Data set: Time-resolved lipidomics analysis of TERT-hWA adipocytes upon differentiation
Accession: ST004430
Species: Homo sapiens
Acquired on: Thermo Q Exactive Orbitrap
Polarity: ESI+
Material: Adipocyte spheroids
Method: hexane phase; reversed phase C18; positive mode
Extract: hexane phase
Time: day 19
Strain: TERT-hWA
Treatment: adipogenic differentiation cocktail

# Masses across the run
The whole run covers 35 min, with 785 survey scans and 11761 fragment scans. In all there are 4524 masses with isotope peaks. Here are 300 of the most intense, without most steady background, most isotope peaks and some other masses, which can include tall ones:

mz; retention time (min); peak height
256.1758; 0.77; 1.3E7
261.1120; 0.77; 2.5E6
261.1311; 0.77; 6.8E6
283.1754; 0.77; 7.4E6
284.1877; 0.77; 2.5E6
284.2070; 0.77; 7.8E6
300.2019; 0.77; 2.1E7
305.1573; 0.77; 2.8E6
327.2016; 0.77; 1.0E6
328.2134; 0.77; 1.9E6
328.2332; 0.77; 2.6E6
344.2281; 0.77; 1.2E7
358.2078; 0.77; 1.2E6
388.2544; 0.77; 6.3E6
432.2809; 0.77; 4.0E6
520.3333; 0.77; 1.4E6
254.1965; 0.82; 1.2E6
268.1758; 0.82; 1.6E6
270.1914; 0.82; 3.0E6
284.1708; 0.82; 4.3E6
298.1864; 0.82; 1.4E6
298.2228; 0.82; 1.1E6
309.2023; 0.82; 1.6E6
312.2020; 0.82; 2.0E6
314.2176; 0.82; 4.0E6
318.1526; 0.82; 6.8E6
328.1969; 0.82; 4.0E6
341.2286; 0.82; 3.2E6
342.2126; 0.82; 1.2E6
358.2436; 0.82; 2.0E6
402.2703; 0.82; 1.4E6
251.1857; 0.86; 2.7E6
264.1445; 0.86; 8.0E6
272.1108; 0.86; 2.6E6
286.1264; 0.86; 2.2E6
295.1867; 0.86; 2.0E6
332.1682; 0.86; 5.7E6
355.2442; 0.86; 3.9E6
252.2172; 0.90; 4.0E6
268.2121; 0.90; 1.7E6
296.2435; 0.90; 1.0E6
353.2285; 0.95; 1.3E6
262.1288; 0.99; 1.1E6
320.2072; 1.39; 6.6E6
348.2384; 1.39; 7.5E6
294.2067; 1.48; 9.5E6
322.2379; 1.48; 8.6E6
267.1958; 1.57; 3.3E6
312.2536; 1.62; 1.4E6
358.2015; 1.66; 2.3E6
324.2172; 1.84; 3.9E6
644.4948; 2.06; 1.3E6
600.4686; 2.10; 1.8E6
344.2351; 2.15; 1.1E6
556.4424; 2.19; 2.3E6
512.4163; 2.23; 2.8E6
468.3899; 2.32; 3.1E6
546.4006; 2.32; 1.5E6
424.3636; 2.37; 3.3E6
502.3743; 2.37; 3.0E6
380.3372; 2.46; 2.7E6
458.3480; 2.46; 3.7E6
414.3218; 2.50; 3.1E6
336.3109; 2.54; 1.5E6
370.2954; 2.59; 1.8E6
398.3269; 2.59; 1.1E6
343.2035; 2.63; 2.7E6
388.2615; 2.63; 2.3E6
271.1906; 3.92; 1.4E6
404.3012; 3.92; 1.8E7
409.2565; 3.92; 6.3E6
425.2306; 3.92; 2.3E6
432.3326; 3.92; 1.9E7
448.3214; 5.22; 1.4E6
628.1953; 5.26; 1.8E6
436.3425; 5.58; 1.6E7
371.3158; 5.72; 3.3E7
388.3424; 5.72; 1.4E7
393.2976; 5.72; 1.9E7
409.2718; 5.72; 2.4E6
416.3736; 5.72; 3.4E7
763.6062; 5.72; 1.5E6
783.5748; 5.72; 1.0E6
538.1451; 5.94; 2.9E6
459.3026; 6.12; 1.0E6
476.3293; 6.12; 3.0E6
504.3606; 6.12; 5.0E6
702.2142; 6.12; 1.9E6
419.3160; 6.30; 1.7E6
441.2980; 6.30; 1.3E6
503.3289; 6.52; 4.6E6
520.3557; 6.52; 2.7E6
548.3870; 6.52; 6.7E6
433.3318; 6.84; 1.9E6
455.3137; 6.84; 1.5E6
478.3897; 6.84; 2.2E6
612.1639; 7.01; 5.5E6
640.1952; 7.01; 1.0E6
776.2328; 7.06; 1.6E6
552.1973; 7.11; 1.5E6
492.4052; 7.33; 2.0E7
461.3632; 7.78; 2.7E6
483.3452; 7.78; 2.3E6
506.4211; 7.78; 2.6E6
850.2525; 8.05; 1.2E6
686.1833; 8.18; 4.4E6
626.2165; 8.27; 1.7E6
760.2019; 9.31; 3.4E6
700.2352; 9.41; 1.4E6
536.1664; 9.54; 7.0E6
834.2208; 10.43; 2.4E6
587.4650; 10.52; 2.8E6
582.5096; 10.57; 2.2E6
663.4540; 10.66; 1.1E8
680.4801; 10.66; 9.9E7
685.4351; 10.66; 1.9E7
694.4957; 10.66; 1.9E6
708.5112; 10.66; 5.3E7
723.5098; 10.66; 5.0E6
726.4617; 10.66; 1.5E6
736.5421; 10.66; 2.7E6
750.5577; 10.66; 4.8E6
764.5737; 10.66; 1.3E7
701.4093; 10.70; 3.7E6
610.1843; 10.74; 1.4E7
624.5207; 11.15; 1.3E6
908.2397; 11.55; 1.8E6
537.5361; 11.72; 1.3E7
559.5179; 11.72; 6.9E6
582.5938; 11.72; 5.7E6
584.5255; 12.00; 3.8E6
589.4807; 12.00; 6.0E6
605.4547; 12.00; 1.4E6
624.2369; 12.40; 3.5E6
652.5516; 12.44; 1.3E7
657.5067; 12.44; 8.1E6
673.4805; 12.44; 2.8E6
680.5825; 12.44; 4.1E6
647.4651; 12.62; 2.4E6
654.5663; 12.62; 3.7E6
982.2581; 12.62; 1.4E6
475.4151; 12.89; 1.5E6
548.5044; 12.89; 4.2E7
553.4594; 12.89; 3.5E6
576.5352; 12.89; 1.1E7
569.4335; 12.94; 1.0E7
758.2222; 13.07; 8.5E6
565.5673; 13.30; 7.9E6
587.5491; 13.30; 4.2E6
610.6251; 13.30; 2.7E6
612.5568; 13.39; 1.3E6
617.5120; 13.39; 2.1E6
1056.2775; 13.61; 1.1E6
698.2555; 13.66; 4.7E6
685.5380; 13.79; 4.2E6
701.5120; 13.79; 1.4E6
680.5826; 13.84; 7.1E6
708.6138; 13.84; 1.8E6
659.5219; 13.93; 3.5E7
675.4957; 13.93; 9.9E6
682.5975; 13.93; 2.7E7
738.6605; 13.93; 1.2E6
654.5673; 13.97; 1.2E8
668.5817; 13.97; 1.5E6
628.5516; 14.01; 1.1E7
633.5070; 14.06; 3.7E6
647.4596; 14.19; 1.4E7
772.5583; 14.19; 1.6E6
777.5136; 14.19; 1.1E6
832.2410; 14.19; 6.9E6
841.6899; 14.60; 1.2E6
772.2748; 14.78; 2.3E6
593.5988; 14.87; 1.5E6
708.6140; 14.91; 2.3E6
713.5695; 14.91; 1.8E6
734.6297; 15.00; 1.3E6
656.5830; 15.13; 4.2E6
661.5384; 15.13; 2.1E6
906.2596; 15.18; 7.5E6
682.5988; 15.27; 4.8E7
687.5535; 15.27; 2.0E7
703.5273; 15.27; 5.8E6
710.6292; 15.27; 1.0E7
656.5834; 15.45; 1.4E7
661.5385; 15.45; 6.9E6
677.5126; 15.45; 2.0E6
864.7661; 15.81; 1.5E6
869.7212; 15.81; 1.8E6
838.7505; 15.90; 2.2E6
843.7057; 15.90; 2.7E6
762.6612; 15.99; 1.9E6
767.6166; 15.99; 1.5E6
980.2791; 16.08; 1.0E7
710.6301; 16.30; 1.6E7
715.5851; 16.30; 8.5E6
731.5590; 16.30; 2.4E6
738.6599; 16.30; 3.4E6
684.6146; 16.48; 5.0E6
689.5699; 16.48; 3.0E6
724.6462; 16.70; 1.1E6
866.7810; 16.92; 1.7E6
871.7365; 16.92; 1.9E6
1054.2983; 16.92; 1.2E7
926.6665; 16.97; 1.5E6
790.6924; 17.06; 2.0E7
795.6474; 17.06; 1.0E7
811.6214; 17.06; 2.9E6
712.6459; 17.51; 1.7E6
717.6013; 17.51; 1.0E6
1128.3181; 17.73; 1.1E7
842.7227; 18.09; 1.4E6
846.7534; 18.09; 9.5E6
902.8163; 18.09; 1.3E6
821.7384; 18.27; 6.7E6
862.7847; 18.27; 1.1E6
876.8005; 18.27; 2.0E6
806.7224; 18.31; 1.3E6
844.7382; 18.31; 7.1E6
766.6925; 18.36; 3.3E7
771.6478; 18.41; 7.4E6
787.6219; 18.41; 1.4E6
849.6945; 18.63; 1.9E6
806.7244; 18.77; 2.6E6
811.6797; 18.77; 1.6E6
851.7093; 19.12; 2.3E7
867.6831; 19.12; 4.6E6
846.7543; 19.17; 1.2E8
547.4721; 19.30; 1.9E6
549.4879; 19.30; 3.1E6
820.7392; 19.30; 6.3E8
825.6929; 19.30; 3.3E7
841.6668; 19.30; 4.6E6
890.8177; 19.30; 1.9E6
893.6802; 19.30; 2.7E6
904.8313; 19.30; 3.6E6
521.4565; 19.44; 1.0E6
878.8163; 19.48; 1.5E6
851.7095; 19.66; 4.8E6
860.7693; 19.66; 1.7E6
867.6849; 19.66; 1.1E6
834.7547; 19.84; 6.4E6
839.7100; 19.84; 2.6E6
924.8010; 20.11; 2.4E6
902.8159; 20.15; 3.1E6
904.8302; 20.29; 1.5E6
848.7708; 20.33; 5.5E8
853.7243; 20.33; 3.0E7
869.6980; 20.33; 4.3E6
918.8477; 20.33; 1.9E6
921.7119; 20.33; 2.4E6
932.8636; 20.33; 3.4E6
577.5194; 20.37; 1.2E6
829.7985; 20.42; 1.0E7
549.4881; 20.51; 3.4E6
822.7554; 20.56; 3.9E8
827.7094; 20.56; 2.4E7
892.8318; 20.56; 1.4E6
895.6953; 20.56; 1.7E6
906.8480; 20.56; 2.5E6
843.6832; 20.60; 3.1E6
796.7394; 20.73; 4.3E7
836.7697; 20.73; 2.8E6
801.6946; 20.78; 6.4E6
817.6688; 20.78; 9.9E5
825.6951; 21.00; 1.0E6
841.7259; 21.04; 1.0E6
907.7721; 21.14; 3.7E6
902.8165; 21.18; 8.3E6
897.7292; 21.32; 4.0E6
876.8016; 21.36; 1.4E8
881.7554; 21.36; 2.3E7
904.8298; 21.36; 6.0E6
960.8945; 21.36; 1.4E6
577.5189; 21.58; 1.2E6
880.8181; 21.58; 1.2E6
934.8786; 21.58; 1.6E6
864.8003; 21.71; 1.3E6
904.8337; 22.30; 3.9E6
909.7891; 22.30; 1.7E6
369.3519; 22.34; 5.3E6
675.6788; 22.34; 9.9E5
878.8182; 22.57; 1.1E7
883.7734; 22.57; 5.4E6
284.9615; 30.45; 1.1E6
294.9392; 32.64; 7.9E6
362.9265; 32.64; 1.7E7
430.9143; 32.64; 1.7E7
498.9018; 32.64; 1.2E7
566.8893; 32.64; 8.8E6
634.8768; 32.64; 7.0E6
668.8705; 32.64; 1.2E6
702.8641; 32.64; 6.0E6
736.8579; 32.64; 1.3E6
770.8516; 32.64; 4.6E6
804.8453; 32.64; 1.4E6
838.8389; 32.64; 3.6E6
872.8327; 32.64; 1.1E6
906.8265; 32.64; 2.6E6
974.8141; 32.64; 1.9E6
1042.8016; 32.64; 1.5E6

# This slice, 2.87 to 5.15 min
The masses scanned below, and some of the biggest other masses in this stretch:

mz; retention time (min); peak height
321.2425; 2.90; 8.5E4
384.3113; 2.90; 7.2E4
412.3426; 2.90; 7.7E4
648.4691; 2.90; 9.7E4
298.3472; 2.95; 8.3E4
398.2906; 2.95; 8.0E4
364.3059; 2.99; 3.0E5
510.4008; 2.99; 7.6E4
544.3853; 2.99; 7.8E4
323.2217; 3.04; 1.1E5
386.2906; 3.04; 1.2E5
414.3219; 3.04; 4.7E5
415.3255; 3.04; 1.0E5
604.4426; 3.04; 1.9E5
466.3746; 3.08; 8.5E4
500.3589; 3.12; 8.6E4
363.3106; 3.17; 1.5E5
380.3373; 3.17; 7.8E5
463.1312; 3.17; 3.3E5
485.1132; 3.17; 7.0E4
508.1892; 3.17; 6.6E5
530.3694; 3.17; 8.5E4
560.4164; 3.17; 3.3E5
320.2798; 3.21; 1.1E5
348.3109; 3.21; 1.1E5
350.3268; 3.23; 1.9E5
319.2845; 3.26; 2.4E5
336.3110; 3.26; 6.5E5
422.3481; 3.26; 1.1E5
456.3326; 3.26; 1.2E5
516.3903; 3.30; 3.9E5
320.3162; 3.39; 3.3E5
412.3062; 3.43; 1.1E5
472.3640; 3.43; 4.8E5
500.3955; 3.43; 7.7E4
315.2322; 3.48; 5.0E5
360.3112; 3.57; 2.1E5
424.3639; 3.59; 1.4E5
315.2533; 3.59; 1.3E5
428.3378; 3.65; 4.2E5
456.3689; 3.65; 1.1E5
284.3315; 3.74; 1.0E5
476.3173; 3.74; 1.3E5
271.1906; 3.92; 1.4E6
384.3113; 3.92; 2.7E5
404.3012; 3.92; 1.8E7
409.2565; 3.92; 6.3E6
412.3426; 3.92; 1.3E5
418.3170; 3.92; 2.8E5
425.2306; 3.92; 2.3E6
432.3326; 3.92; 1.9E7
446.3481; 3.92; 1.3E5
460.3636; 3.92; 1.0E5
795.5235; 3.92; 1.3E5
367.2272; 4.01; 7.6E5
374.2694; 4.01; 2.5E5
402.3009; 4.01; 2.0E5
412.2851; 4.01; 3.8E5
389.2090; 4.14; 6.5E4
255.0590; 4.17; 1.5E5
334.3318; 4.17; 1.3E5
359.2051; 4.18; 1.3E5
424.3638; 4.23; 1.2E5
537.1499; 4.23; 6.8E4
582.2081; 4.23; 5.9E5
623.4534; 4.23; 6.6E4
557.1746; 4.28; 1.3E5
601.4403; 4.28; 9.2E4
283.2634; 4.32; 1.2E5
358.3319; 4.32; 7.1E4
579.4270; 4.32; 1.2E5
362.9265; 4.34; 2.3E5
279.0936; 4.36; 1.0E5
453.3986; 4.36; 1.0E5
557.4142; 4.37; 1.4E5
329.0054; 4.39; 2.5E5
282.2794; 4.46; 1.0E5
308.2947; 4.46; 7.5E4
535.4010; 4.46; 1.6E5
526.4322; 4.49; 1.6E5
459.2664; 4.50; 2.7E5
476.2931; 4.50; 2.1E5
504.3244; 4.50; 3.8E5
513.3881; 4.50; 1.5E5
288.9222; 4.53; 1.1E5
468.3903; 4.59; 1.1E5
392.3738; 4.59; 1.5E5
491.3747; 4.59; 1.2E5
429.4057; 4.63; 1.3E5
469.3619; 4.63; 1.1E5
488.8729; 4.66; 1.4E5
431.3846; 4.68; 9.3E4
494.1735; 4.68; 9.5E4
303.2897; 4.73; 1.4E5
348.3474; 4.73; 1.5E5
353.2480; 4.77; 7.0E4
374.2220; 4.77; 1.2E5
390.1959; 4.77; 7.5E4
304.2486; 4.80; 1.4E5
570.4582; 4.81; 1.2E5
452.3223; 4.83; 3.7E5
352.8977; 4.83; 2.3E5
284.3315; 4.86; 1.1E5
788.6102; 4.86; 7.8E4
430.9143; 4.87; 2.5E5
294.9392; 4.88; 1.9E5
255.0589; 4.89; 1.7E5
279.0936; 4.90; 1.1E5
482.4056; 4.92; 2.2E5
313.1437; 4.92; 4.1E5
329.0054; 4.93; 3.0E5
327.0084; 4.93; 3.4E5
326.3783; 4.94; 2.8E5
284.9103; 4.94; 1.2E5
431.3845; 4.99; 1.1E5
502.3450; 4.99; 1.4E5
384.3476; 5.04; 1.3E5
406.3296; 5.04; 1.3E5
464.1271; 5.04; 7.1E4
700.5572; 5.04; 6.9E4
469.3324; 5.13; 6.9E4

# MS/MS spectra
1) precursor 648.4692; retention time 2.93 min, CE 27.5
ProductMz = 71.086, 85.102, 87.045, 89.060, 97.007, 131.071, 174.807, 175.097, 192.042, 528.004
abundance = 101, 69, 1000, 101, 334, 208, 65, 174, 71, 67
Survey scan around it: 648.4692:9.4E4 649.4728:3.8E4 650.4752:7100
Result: By mass alone: 131.071 C6H11O3+, 89.060 C4H9O2+, 87.045 C4H7O2+, 85.102 C6H13+, 71.086 C5H11+.

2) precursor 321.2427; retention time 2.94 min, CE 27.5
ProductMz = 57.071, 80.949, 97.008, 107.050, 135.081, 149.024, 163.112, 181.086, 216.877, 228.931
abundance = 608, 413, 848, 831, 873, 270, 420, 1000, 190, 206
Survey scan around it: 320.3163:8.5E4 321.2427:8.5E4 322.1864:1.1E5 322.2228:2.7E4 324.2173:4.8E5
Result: Ion formula probably C20H33O3+. Estimated probability 0.90.
Fragment ions: 57.071 = C4H9+; 107.050 = C7H7O+; 135.081 = C9H11O+ (C11H22O2 lost); 163.112 = C11H15O+ (C9H18O2 lost); 181.086 = C10H13O3+ (C10H20 lost)

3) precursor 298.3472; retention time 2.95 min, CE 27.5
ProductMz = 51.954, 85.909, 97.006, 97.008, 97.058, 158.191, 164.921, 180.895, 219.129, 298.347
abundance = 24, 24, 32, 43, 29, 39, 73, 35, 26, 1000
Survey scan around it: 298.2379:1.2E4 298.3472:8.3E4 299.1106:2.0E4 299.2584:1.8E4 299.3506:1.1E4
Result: Ion formula probably C20H44N+.

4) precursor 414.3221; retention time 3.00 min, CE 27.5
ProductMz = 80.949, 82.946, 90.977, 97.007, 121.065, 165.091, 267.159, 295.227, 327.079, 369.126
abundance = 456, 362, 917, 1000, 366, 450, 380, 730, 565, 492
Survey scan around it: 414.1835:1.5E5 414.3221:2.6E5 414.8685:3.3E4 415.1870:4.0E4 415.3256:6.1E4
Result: Ion formula C23H44NO5+; adduct and structure open. A better scan would help confirm this. Some main peaks are unassigned, so the spectrum may be mixed.

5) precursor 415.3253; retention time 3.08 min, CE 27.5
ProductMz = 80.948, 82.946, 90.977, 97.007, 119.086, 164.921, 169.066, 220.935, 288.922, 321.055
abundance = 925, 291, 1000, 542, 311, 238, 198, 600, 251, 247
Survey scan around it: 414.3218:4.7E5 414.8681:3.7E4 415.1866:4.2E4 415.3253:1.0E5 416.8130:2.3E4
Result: Ion formula C23H44NO5+; adduct and structure open. The selected precursor is its M+1 isotope peak.

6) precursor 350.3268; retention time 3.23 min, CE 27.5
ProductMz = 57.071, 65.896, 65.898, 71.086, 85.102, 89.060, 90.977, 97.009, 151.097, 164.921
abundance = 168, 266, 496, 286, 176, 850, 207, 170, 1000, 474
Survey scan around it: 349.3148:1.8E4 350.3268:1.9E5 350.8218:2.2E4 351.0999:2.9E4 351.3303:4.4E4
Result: C19H44NO4+; most likely C19H40O4 as [M+NH4]+. No structure assigned. Estimated probability 0.89.
Candidates for C19H40O4 [M+NH4]+, with the chance of each: 0.49 2-[2-(2-tridecoxyethoxy)ethoxy]ethanol, CCCCCCCCCCCCCOCCOCCOCCO; 0.05 2-[2-(2-tridecan-2-yloxyethoxy)ethoxy]ethanol, CCCCCCCCCCCC(C)OCCOCCOCCO; 0.46 something else
Fragment ions: 57.071 = C4H9+; 71.086 = C5H11+; 85.102 = C6H13+; 151.097 = C6H15O4+ (C13H29N lost)

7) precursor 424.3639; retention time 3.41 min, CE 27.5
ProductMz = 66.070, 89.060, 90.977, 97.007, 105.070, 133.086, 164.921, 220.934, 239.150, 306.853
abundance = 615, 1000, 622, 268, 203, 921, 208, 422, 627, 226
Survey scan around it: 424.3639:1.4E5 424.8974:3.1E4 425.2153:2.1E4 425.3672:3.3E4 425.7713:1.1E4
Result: [M+NH4]+ of C22H46O6; a weak lead is Laureth-5, CCCCCCCCCCCCOCCOCCOCCOCCOCCO or something close to it. Estimated probability 0.57. Class: Organooxygen compounds.
Fragment ions: 105.070 = C8H9+; 239.150 = C10H23O6+ (C12H27N lost)

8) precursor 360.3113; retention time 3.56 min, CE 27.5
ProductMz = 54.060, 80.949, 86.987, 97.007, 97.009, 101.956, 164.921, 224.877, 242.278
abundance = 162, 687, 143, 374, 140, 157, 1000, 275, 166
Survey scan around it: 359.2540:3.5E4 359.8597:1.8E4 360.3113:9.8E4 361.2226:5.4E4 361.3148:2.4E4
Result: Ion formula probably C20H42NO4+. Another ion of the same compound would help confirm this. Some main peaks are unassigned, so the spectrum may be mixed.

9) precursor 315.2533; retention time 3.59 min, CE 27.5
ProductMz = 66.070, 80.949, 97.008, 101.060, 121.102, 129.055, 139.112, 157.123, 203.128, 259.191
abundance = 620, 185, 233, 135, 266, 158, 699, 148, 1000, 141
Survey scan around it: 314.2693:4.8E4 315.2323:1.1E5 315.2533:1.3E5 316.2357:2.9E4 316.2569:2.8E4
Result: C18H35O4+; most likely C18H34O4 as [M+H]+. No structure assigned. Estimated probability 1.00. The spectrum may be mixed.
Fragment ions: 101.060 = C5H9O2+; 121.102 = C9H13+; 129.055 = C6H9O3+ (C12H26O lost); 139.112 = C9H15O+ (C9H20O3 lost); 157.123 = C9H17O2+ (C9H18O2 lost); 203.128 = C10H19O4+ (C8H16 lost); 259.191 = C14H27O4+ (C4H8 lost)

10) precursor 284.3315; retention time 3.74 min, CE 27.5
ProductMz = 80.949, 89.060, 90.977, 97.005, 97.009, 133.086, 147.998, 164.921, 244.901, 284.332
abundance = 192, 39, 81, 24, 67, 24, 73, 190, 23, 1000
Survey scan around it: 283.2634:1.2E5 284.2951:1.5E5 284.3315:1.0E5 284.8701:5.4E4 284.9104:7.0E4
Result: Not annotated. The spectrum may be mixed.

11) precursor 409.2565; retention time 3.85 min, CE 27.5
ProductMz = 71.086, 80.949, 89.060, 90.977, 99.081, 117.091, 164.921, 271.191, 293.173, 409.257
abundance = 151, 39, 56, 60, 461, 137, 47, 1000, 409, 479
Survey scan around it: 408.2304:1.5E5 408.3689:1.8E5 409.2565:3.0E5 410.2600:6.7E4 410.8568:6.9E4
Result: Likely Tricaproin (C6:0), CCCCCC(=O)OCC(COC(=O)CCCCC)OC(=O)CCCCC (C21H38O6, [M+Na]+). Estimated probability 0.71. Class: Glycerolipids.
Candidates for C21H38O6 [M+Na]+, with the chance of each: 0.71 Tricaproin (C6:0), CCCCCC(=O)OCC(COC(=O)CCCCC)OC(=O)CCCCC; 0.04 2,3-bis(2-methylpentanoyloxy)propyl 2-methylpentanoate, CCCC(C)C(=O)OCC(COC(=O)C(C)CCC)OC(=O)C(C)CCC; 0.04 2,3-bis(2-ethylbutanoyloxy)propyl 2-ethylbutanoate, CCC(CC)C(=O)OCC(COC(=O)C(CC)CC)OC(=O)C(CC)CC; 0.21 something else
Fragment ions: 71.086 = C5H11+; 99.081 = C6H11O+; 117.091 = C6H13O2+; 271.191 = C15H27O4+ (C6H11NaO2 lost); 293.173 = C15H26NaO4+ (C6H12O2 lost); 409.257 = C21H38NaO6+ precursor

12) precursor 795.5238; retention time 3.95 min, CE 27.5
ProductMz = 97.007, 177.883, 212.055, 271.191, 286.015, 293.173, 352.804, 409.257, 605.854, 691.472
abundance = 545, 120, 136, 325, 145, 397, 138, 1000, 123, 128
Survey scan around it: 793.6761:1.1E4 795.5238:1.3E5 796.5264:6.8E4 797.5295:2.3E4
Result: Comes out with scan 11, and together they fit one molecule, C21H38O6, as [M+Na]+ there and [2M+Na]+ here. [2M+Na]+ of C21H38O6; best candidate, uncertain: Tricaproin (C6:0), CCCCCC(=O)OCC(COC(=O)CCCCC)OC(=O)CCCCC. Another ion of the same compound would help confirm this. Estimated probability 0.58.
Fragment ions: 271.191 = C15H27O4+; 293.173 = C15H26NaO4+; 409.257 = C21H38NaO6+

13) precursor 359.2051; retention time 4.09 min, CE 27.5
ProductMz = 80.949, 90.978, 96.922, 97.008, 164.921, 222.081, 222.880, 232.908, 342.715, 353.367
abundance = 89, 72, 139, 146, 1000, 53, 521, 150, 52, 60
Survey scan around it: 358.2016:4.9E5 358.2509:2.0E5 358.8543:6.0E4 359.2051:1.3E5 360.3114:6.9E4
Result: Ion formula probably C21H28NO4+. The selected precursor is its M+1 isotope peak.

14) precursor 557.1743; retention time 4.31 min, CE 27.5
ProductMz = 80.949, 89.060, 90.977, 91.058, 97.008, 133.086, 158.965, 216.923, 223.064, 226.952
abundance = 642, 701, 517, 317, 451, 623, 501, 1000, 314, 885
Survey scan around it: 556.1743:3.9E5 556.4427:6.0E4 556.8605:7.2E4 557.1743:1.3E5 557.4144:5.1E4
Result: By mass alone: 133.086 C6H13O3+, 89.060 C4H9O2+. Often a marker: 133.086 (polyethylene glycol unit), 89.060 (polyethylene glycol unit); isomers are possible. The spectrum may be mixed.

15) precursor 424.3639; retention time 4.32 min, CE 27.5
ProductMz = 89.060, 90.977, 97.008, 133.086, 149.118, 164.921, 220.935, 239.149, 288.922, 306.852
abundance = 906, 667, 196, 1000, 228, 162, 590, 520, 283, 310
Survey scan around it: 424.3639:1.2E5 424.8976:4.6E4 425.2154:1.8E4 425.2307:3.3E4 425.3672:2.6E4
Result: [M+NH4]+ of C22H46O6; a weak lead is Laureth-5, CCCCCCCCCCCCOCCOCCOCCOCCOCCO or something close to it. This spectrum alone may not be enough to confirm it. Estimated probability 0.52.
Fragment ions: 149.118 = C7H17O3+; 239.149 = C10H23O6+ (C12H27N lost)

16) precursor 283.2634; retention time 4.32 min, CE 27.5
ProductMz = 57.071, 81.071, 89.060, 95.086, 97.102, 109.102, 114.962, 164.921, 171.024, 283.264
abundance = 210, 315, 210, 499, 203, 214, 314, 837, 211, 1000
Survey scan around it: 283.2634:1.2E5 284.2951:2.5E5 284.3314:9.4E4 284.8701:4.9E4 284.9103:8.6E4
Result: C18H35O2+; most likely C18H34O2 as [M+H]+. No structure assigned. Estimated probability 0.91.
Fragment ions: 57.071 = C4H9+; 81.071 = C6H9+; 95.086 = C7H11+ (C11H24O2 lost); 97.102 = C7H13+ (C11H22O2 lost); 109.102 = C8H13+ (C10H22O2 lost); 283.264 = C18H35O2+ precursor

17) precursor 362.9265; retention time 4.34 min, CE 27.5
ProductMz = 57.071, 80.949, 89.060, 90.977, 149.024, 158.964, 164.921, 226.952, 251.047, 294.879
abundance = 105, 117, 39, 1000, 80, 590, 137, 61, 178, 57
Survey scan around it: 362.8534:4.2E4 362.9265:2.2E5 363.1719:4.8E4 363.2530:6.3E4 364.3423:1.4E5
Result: Reads as salt cluster ion. Estimated probability 0.94.

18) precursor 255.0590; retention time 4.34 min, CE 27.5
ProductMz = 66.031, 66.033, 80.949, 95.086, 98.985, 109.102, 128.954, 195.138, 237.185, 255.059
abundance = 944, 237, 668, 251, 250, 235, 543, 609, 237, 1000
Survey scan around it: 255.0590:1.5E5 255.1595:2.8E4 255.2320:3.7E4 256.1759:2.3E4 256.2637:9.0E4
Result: Unassigned.

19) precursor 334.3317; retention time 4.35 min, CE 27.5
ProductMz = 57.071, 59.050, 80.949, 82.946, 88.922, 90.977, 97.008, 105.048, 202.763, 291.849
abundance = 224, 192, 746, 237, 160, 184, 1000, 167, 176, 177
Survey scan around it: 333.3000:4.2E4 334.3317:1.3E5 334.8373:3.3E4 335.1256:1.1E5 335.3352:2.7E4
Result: Ion formula probably C19H44NO3+. A better scan would help confirm this. Some main peaks are unassigned, so the spectrum may be mixed.

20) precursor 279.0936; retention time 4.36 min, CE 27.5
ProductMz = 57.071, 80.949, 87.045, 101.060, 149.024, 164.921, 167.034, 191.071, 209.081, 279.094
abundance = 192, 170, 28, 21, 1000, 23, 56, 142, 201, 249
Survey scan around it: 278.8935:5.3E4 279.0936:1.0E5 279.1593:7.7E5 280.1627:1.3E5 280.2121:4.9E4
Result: Ion formula probably C18H16OP+. This spectrum alone may not be enough to confirm it. Some main peaks are unassigned, so the spectrum may be mixed. The spectrum may be mixed.

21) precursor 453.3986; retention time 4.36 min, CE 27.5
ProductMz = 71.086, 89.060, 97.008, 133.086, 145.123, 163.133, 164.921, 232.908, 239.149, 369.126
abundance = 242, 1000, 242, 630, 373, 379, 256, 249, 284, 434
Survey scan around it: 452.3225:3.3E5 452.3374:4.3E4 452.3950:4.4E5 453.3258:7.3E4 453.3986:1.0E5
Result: C24H54NO6+; most likely C24H50O6 as [M+NH4]+. No structure assigned. The selected precursor is its M+1 isotope peak. Estimated probability 0.75. The spectrum may be mixed.

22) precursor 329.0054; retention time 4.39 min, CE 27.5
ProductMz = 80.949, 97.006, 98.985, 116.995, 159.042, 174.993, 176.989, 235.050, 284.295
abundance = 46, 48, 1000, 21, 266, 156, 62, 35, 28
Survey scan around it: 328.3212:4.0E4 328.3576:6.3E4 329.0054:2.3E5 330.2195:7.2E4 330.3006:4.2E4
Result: Ion formula probably C9H19Cl3O4P+. The selected precursor is its M+2 isotope peak.

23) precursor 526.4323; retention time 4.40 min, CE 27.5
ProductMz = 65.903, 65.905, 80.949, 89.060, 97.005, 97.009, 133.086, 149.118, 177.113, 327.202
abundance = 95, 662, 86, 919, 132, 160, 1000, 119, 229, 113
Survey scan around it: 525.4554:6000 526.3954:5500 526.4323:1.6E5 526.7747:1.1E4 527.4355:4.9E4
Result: C27H60NO8+; most likely C27H56O8 as [M+NH4]+. No structure assigned. A better scan would help confirm this. Estimated probability 0.86.
Candidates for C27H56O8 [M+NH4]+, with the chance of each: 0.13 CCCCCCCCCCCCCOCCOCCOCCOCCOCCOCCOCCO; 0.05 CCCCCCCCCCCC(C)OCCOCCOCCOCCOCCOCCOCCO (in silico); 0.82 something else
Fragment ions: 149.118 = C7H17O3+; 327.202 = C14H31O8+ (C13H29N lost)

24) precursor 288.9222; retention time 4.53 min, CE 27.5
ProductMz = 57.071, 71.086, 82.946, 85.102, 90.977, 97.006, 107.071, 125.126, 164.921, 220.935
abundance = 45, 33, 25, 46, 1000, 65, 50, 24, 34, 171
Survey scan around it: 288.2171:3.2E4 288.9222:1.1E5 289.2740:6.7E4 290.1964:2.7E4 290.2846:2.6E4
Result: Reads as inorganic or metal-containing ion. A better scan would help confirm this. Estimated probability 0.78. The spectrum may be mixed.

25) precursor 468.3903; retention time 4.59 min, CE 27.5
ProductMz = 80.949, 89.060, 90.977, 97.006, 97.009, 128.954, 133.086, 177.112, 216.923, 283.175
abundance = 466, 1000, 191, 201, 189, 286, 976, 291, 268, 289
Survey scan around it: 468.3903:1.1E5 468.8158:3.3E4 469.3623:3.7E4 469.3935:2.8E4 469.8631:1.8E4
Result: C24H54NO7+; most likely C24H50O7 as [M+NH4]+. No structure assigned. Estimated probability 0.78. Class: Organooxygen compounds.
Candidates for C24H50O7 [M+NH4]+, with the chance of each: 0.19 Hexaethylene glycol monododecyl ether, CCCCCCCCCCCCOCCOCCOCCOCCOCCOCCO; 0.81 something else

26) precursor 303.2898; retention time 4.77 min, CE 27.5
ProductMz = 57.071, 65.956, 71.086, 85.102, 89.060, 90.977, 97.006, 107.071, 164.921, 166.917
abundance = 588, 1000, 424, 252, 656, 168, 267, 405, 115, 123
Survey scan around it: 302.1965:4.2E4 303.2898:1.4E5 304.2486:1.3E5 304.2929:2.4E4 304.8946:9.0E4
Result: C18H39O3+; most likely C18H38O3 as [M+H]+. No structure assigned. Estimated probability 0.91. Class: Organooxygen compounds. A better scan would help confirm this.
Candidates for C18H38O3 [M+H]+, with the chance of each: 0.06 2-(2-tetradecoxyethoxy)ethanol, CCCCCCCCCCCCCCOCCOCCO; 0.04 2-(2-dodecoxypropoxy)propan-1-ol, CCCCCCCCCCCCOC(C)COC(C)CO; 0.90 something else
Fragment ions: 57.071 = C4H9+; 71.086 = C5H11+; 85.102 = C6H13+; 107.071 = C4H11O3+ (C14H28 lost)

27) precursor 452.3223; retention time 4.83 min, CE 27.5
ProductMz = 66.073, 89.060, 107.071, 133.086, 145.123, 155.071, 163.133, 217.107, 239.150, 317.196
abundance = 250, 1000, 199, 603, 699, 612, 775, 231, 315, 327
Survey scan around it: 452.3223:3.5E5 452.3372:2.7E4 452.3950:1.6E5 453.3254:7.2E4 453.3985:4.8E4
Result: Likely Bis[2-(2-butoxyethoxy)ethyl] hexandioate, CCCCOCCOCCOC(=O)CCCCC(=O)OCCOCCOCCCC (C22H42O8, [M+NH4]+). Estimated probability 0.71.
Candidates for C22H42O8 [M+NH4]+, with the chance of each: 0.71 Bis[2-(2-butoxyethoxy)ethyl] hexandioate, CCCCOCCOCCOC(=O)CCCCC(=O)OCCOCCOCCCC; 0.29 something else
Fragment ions: 89.060 = C4H9O2+; 107.071 = C4H11O3+; 133.086 = C6H13O3+; 145.123 = C8H17O2+; 155.071 = C8H11O3+; 163.133 = C8H19O3+; 217.107 = C10H17O5+; 239.150 = C10H23O6+

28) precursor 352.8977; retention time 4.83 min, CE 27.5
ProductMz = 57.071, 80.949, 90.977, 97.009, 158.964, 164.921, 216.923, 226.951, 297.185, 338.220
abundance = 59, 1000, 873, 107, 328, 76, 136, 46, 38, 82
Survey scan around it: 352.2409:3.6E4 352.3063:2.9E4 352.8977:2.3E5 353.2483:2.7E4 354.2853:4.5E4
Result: Reads as inorganic or metal-containing ion. Estimated probability 0.80.

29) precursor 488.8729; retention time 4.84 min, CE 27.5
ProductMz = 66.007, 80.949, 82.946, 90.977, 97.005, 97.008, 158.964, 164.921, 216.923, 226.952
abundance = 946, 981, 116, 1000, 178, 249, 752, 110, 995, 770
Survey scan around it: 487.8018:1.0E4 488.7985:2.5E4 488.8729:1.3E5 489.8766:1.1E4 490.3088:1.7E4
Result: Reads as inorganic or metal-containing ion. Estimated probability 0.80.

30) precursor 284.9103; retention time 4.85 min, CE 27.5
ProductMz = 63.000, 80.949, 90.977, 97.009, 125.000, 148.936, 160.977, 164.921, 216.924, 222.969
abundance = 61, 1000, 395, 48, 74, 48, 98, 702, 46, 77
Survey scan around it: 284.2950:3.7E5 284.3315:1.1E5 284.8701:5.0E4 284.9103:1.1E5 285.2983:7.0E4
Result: Reads as inorganic or metal-containing ion. Estimated probability 0.80. The spectrum may be mixed.

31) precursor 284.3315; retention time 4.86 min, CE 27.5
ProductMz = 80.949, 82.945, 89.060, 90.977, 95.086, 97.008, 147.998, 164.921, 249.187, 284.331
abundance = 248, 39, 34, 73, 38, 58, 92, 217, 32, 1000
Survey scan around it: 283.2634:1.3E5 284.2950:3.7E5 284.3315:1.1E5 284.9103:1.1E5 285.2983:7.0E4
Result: No annotation. The spectrum may be mixed.

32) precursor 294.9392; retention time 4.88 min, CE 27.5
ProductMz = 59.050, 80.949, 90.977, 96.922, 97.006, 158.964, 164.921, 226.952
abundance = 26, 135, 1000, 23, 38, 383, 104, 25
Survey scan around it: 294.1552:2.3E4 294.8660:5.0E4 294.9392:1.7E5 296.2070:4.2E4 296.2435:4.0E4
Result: Reads as salt cluster ion. Estimated probability 0.80.

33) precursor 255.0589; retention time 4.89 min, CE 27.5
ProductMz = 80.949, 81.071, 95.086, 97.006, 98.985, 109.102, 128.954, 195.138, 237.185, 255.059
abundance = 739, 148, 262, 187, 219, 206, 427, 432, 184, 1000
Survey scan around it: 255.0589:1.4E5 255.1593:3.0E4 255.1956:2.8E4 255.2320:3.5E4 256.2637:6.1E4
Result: Unassigned.

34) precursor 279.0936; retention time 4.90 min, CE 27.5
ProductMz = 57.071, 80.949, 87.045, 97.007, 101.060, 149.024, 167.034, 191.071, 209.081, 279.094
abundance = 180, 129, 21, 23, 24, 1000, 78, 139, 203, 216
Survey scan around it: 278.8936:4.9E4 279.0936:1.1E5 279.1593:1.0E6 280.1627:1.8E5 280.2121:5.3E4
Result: Ion formula probably C18H16OP+. This spectrum alone may not be enough to confirm it. Some main peaks are unassigned, so the spectrum may be mixed. The spectrum may be mixed.

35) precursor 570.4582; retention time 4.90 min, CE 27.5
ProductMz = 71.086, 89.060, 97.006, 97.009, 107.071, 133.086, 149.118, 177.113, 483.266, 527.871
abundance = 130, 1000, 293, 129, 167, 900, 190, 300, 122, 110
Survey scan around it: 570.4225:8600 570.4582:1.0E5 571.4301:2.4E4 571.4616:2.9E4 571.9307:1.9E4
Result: C29H64NO9+; most likely C29H60O9 as [M+NH4]+. No structure assigned. Estimated probability 0.89. Class: Organooxygen compounds.
Candidates for C29H60O9 [M+NH4]+, with the chance of each: 0.17 CCCCCCCCCCCCCOCCOCCOCCOCCOCCOCCOCCOCCO; 0.10 CCCCCCCCCCCC(C)OCCOCCOCCOCCOCCOCCOCCOCCO; 0.05 CCCCCCCCCCOCCOCCOCCOCCOCCOCCOCCOCCOC(C)C; 0.03 CC(C)CCCCCCCCCCOCCOCCOCCOCCOCCOCCOCCOCCO; 0.65 something else
Fragment ions: 71.086 = C5H11+; 89.060 = C4H9O2+; 107.071 = C4H11O3+; 133.086 = C6H13O3+; 149.118 = C7H17O3+; 177.113 = C8H17O4+

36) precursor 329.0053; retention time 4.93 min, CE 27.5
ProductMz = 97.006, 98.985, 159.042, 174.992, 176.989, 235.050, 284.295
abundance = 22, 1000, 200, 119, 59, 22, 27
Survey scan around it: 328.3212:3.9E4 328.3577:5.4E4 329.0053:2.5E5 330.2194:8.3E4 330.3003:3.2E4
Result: Ion formula probably C9H19Cl3O4P+. The selected precursor is its M+2 isotope peak.

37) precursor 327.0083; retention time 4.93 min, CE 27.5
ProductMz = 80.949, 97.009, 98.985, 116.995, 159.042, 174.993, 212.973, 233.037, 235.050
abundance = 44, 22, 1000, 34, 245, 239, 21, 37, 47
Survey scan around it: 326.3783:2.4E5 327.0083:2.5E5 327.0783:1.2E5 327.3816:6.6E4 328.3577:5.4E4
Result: Ion formula probably C9H19Cl3O4P+.

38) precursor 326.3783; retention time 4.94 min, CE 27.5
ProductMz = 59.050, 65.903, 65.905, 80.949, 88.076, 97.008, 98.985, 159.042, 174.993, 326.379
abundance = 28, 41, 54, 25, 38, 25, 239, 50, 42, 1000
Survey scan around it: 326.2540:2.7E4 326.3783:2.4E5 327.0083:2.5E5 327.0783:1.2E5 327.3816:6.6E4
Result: Ion formula probably C22H48N+. This spectrum alone may not be enough to confirm it.

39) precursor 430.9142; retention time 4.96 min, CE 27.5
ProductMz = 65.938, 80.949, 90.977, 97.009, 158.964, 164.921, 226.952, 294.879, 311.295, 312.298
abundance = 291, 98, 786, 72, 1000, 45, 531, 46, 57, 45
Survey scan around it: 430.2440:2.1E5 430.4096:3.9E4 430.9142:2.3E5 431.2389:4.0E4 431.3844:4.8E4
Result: Reads as salt cluster ion. Estimated probability 0.84.

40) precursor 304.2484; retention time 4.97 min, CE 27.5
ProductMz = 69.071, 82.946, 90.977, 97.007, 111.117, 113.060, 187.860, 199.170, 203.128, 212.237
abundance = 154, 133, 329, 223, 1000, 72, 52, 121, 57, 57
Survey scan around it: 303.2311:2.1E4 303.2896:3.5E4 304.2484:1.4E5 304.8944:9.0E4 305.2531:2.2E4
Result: Likely 2,2,4-Trimethyl-1,3-pentadienol diisobutyrate, CC(C)C(=O)OCC(C)(C)C(OC(=O)C(C)C)C(C)C (C16H30O4, [M+NH4]+). Estimated probability 0.83. Class: Carboxylic acids and derivatives. A better scan would help confirm this.
Candidates for C16H30O4 [M+NH4]+, with the chance of each: 0.83 2,2,4-Trimethyl-1,3-pentadienol diisobutyrate, CC(C)C(=O)OCC(C)(C)C(OC(=O)C(C)C)C(C)C; 0.17 something else
Fragment ions: 69.071 = C5H9+; 111.117 = C8H15+ (C8H19NO4 lost); 113.060 = C6H9O2+; 199.170 = C12H23O2+ (C4H11NO2 lost); 203.128 = C10H19O4+ (C6H15N lost); 212.237 = C14H30N+ (C2H4O4 lost)

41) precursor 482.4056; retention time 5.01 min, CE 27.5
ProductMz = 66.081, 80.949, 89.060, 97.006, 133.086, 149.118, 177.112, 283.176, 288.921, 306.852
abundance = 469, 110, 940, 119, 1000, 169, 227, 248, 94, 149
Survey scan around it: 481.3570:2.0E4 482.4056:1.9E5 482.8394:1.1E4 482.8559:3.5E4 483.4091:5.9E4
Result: C25H56NO7+; most likely C25H52O7 as [M+NH4]+. No structure assigned. Estimated probability 0.86. Class: Organooxygen compounds.
Candidates for C25H52O7 [M+NH4]+, with the chance of each: 0.27 CCCCCCCCCCCCCOCCOCCOCCOCCOCCOCCO; 0.08 CCCCCCCCCCCC(C)OCCOCCOCCOCCOCCOCCO (in silico); 0.65 something else
Fragment ions: 149.118 = C7H17O3+; 283.176 = C12H27O7+ (C13H29N lost)

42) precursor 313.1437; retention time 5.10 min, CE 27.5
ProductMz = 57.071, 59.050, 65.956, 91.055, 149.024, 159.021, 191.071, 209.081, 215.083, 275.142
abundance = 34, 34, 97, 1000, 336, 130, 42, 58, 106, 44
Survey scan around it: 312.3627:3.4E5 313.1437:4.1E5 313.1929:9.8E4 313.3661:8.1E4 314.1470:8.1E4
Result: Likely Benzyl butyl phthalate, CCCCOC(=O)c1ccccc1C(=O)OCc1ccccc1 or a close isomer (C19H20O4, [M+H]+). Estimated probability 0.83. Class: Benzene and substituted derivatives.
Fragment ions: 91.055 = C7H7+; 149.024 = C8H5O3+ (C11H16O lost); 191.071 = C11H11O3+ (C8H10O lost); 209.081 = C11H13O4+ (C8H8 lost)

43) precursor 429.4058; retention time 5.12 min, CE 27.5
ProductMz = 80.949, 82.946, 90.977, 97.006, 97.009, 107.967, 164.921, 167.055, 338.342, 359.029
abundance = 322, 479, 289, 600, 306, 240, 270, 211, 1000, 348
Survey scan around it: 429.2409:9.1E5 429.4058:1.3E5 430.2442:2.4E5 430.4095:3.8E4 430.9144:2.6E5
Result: Precursor loses C3H9NO2 to 338.342. The spectrum may be mixed.

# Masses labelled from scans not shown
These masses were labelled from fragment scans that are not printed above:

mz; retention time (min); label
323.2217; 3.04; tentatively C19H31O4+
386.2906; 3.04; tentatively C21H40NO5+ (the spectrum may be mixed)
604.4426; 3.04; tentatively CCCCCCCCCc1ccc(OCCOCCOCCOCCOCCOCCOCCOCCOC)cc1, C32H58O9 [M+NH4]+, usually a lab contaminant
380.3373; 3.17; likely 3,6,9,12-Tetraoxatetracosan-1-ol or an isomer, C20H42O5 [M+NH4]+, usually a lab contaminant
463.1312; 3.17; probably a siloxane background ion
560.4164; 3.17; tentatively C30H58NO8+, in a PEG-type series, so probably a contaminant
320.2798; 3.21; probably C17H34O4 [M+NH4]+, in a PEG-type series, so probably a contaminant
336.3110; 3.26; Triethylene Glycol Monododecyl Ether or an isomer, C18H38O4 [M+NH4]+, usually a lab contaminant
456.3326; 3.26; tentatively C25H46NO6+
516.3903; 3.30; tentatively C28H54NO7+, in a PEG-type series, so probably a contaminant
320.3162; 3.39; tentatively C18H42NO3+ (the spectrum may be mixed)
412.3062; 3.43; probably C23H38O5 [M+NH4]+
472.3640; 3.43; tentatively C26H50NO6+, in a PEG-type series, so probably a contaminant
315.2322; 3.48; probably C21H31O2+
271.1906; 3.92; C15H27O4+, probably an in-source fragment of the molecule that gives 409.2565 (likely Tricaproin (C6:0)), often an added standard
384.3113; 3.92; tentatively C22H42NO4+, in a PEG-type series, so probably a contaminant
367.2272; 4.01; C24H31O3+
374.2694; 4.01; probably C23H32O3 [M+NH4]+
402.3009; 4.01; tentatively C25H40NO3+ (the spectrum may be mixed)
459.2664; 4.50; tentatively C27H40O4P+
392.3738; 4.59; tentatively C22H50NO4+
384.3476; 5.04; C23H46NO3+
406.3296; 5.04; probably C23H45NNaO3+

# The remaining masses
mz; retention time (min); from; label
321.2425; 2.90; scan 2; tentatively C20H33O3+
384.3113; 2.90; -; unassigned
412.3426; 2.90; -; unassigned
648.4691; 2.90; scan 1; unassigned
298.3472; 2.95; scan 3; tentatively C20H44N+
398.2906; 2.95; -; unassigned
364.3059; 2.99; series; probably a PEG-type polymer or detergent, in a series with steps of C2H4O
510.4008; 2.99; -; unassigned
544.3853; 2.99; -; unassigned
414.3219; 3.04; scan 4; probably C23H44NO5+ (the spectrum may be mixed), in a PEG-type series, so probably a contaminant
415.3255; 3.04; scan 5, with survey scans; probably an isotope peak of 414.3219
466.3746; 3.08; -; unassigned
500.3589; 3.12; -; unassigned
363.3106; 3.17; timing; probably [M+H]+ of the molecule that gives 380.3373 (likely 3,6,9,12-Tetraoxatetracosan-1-ol or an isomer), usually a lab contaminant
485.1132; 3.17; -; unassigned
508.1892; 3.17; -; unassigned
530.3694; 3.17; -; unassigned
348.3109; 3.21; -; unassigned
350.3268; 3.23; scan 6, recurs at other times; probably C19H40O4 [M+NH4]+ (perhaps background, or a peak's tail)
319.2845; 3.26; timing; probably [M+H]+ of the molecule that gives 336.3110 (Triethylene Glycol Monododecyl Ether or an isomer), usually a lab contaminant
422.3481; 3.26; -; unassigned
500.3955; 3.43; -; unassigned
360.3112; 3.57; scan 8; tentatively C20H42NO4+ (the spectrum may be mixed)
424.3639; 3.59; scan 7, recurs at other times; tentatively Laureth-5 or an isomer, C22H46O6 [M+NH4]+, usually a lab contaminant (perhaps background, or a peak's tail)
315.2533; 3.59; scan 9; probably C18H34O4 [M+H]+ (the spectrum may be mixed)
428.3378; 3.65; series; probably a PEG-type polymer or detergent, in a series with steps of C2H4O
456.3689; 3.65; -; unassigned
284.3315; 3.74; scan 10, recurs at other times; unassigned (perhaps background, or a peak's tail)
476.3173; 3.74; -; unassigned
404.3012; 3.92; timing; probably [M+NH4]+ of the molecule that gives 409.2565 (likely Tricaproin (C6:0)), often an added standard
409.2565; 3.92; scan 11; likely Tricaproin (C6:0), C21H38O6 [M+Na]+, often an added standard
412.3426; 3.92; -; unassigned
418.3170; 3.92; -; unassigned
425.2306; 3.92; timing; probably [M+K]+ of the molecule that gives 409.2565 (likely Tricaproin (C6:0)), often an added standard
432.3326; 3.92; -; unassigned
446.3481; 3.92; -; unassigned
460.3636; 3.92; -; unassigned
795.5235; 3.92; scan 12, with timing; probably [2M+Na]+ of the molecule that gives 409.2565 (likely Tricaproin (C6:0)), often an added standard
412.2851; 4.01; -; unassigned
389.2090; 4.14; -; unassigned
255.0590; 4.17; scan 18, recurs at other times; unassigned (perhaps background, or a peak's tail)
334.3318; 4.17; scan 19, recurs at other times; tentatively C19H44NO3+ (the spectrum may be mixed) (perhaps background, or a peak's tail)
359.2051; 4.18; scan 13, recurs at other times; perhaps an isotope peak of C21H28NO4+ (perhaps background, or a peak's tail)
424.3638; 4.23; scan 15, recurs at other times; tentatively Laureth-5 or an isomer, C22H46O6 [M+NH4]+, usually a lab contaminant (perhaps background, or a peak's tail)
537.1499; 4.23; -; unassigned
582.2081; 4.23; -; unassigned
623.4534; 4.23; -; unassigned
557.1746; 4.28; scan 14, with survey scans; probably an isotope peak of 554.1768
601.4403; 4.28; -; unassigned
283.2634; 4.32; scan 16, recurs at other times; probably C18H34O2 [M+H]+ (perhaps background, or a peak's tail)
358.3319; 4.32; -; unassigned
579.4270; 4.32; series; probably a PEG-type polymer or detergent, in a series with steps of C2H4O
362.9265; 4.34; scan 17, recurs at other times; probably a salt cluster ion (perhaps background, or a peak's tail)
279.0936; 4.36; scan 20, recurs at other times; tentatively C18H16OP+ (the spectrum may be mixed) (perhaps background, or a peak's tail)
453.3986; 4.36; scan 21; perhaps an isotope peak of C24H54NO6+
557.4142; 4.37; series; probably a PEG-type polymer or detergent, in a series with steps of C2H4O
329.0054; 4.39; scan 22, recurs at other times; perhaps an isotope peak of C9H19Cl3O4P+ (perhaps background, or a peak's tail)
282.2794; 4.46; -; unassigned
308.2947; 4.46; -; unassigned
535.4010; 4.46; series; probably a PEG-type polymer or detergent, in a series with steps of C2H4O
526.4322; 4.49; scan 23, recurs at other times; probably C27H56O8 [M+NH4]+ (perhaps background, or a peak's tail)
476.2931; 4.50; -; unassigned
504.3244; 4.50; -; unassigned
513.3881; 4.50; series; probably a PEG-type polymer or detergent, in a series with steps of C2H4O
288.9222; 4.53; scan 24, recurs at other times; probably an inorganic or metal-containing ion (perhaps background, or a peak's tail)
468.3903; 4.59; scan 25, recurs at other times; probably C24H50O7 [M+NH4]+ (perhaps background, or a peak's tail)
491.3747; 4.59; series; probably a PEG-type polymer or detergent, in a series with steps of C2H4O
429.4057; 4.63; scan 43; unassigned
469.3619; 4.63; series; probably a PEG-type polymer or detergent, in a series with steps of C2H4O
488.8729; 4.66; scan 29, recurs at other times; probably an inorganic or metal-containing ion (perhaps background, or a peak's tail)
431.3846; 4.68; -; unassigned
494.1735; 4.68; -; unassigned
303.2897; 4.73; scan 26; probably C18H38O3 [M+H]+
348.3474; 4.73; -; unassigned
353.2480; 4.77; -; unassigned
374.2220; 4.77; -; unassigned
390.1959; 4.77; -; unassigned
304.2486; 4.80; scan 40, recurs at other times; likely 2,2,4-Trimethyl-1,3-pentadienol diisobutyrate, C16H30O4 [M+NH4]+, usually a lab contaminant (perhaps background, or a peak's tail)
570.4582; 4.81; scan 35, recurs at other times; probably C29H60O9 [M+NH4]+ (perhaps background, or a peak's tail)
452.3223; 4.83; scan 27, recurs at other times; likely Bis[2-(2-butoxyethoxy)ethyl] hexandioate, C22H42O8 [M+NH4]+, usually a lab contaminant (perhaps background, or a peak's tail)
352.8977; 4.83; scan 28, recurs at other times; probably an inorganic or metal-containing ion (perhaps background, or a peak's tail)
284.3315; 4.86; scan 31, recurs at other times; unassigned (perhaps background, or a peak's tail)
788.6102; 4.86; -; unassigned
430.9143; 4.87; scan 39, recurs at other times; probably a salt cluster ion (perhaps background, or a peak's tail)
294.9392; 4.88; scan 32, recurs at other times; probably a salt cluster ion (perhaps background, or a peak's tail)
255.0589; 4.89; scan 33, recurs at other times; unassigned (perhaps background, or a peak's tail)
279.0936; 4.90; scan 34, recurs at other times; tentatively C18H16OP+ (the spectrum may be mixed) (perhaps background, or a peak's tail)
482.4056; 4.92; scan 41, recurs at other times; probably C25H52O7 [M+NH4]+ (perhaps background, or a peak's tail)
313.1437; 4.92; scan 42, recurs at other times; likely Benzyl butyl phthalate or an isomer, C19H20O4 [M+H]+, usually a lab contaminant (perhaps background, or a peak's tail)
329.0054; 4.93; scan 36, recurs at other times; perhaps an isotope peak of C9H19Cl3O4P+ (perhaps background, or a peak's tail)
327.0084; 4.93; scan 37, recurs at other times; tentatively C9H19Cl3O4P+ (perhaps background, or a peak's tail)
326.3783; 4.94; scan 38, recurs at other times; tentatively C22H48N+ (perhaps background, or a peak's tail)
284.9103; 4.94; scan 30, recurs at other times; probably an inorganic or metal-containing ion (perhaps background, or a peak's tail)
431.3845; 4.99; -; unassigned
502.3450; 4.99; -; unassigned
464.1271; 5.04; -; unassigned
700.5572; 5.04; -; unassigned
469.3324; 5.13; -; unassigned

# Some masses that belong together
- At 3.17 min, 2 masses probably come from one molecule, likely 3,6,9,12-Tetraoxatetracosan-1-ol or an isomer (C20H42O5), usually a lab contaminant: 380.3373 [M+NH4]+ and 363.3106 [M+H]+.
- At 3.26 min, 2 masses probably come from one molecule, Triethylene Glycol Monododecyl Ether or an isomer (C18H38O4), usually a lab contaminant: 336.3110 [M+NH4]+ and 319.2845 [M+H]+.
- At 3.92 min, 5 masses probably come from one molecule, likely Tricaproin (C6:0) (C21H38O6), often an added standard: 409.2565 [M+Na]+, 404.3012 [M+NH4]+, 425.2306 [M+K]+, 795.5235 [2M+Na]+ and 271.1906 fragment.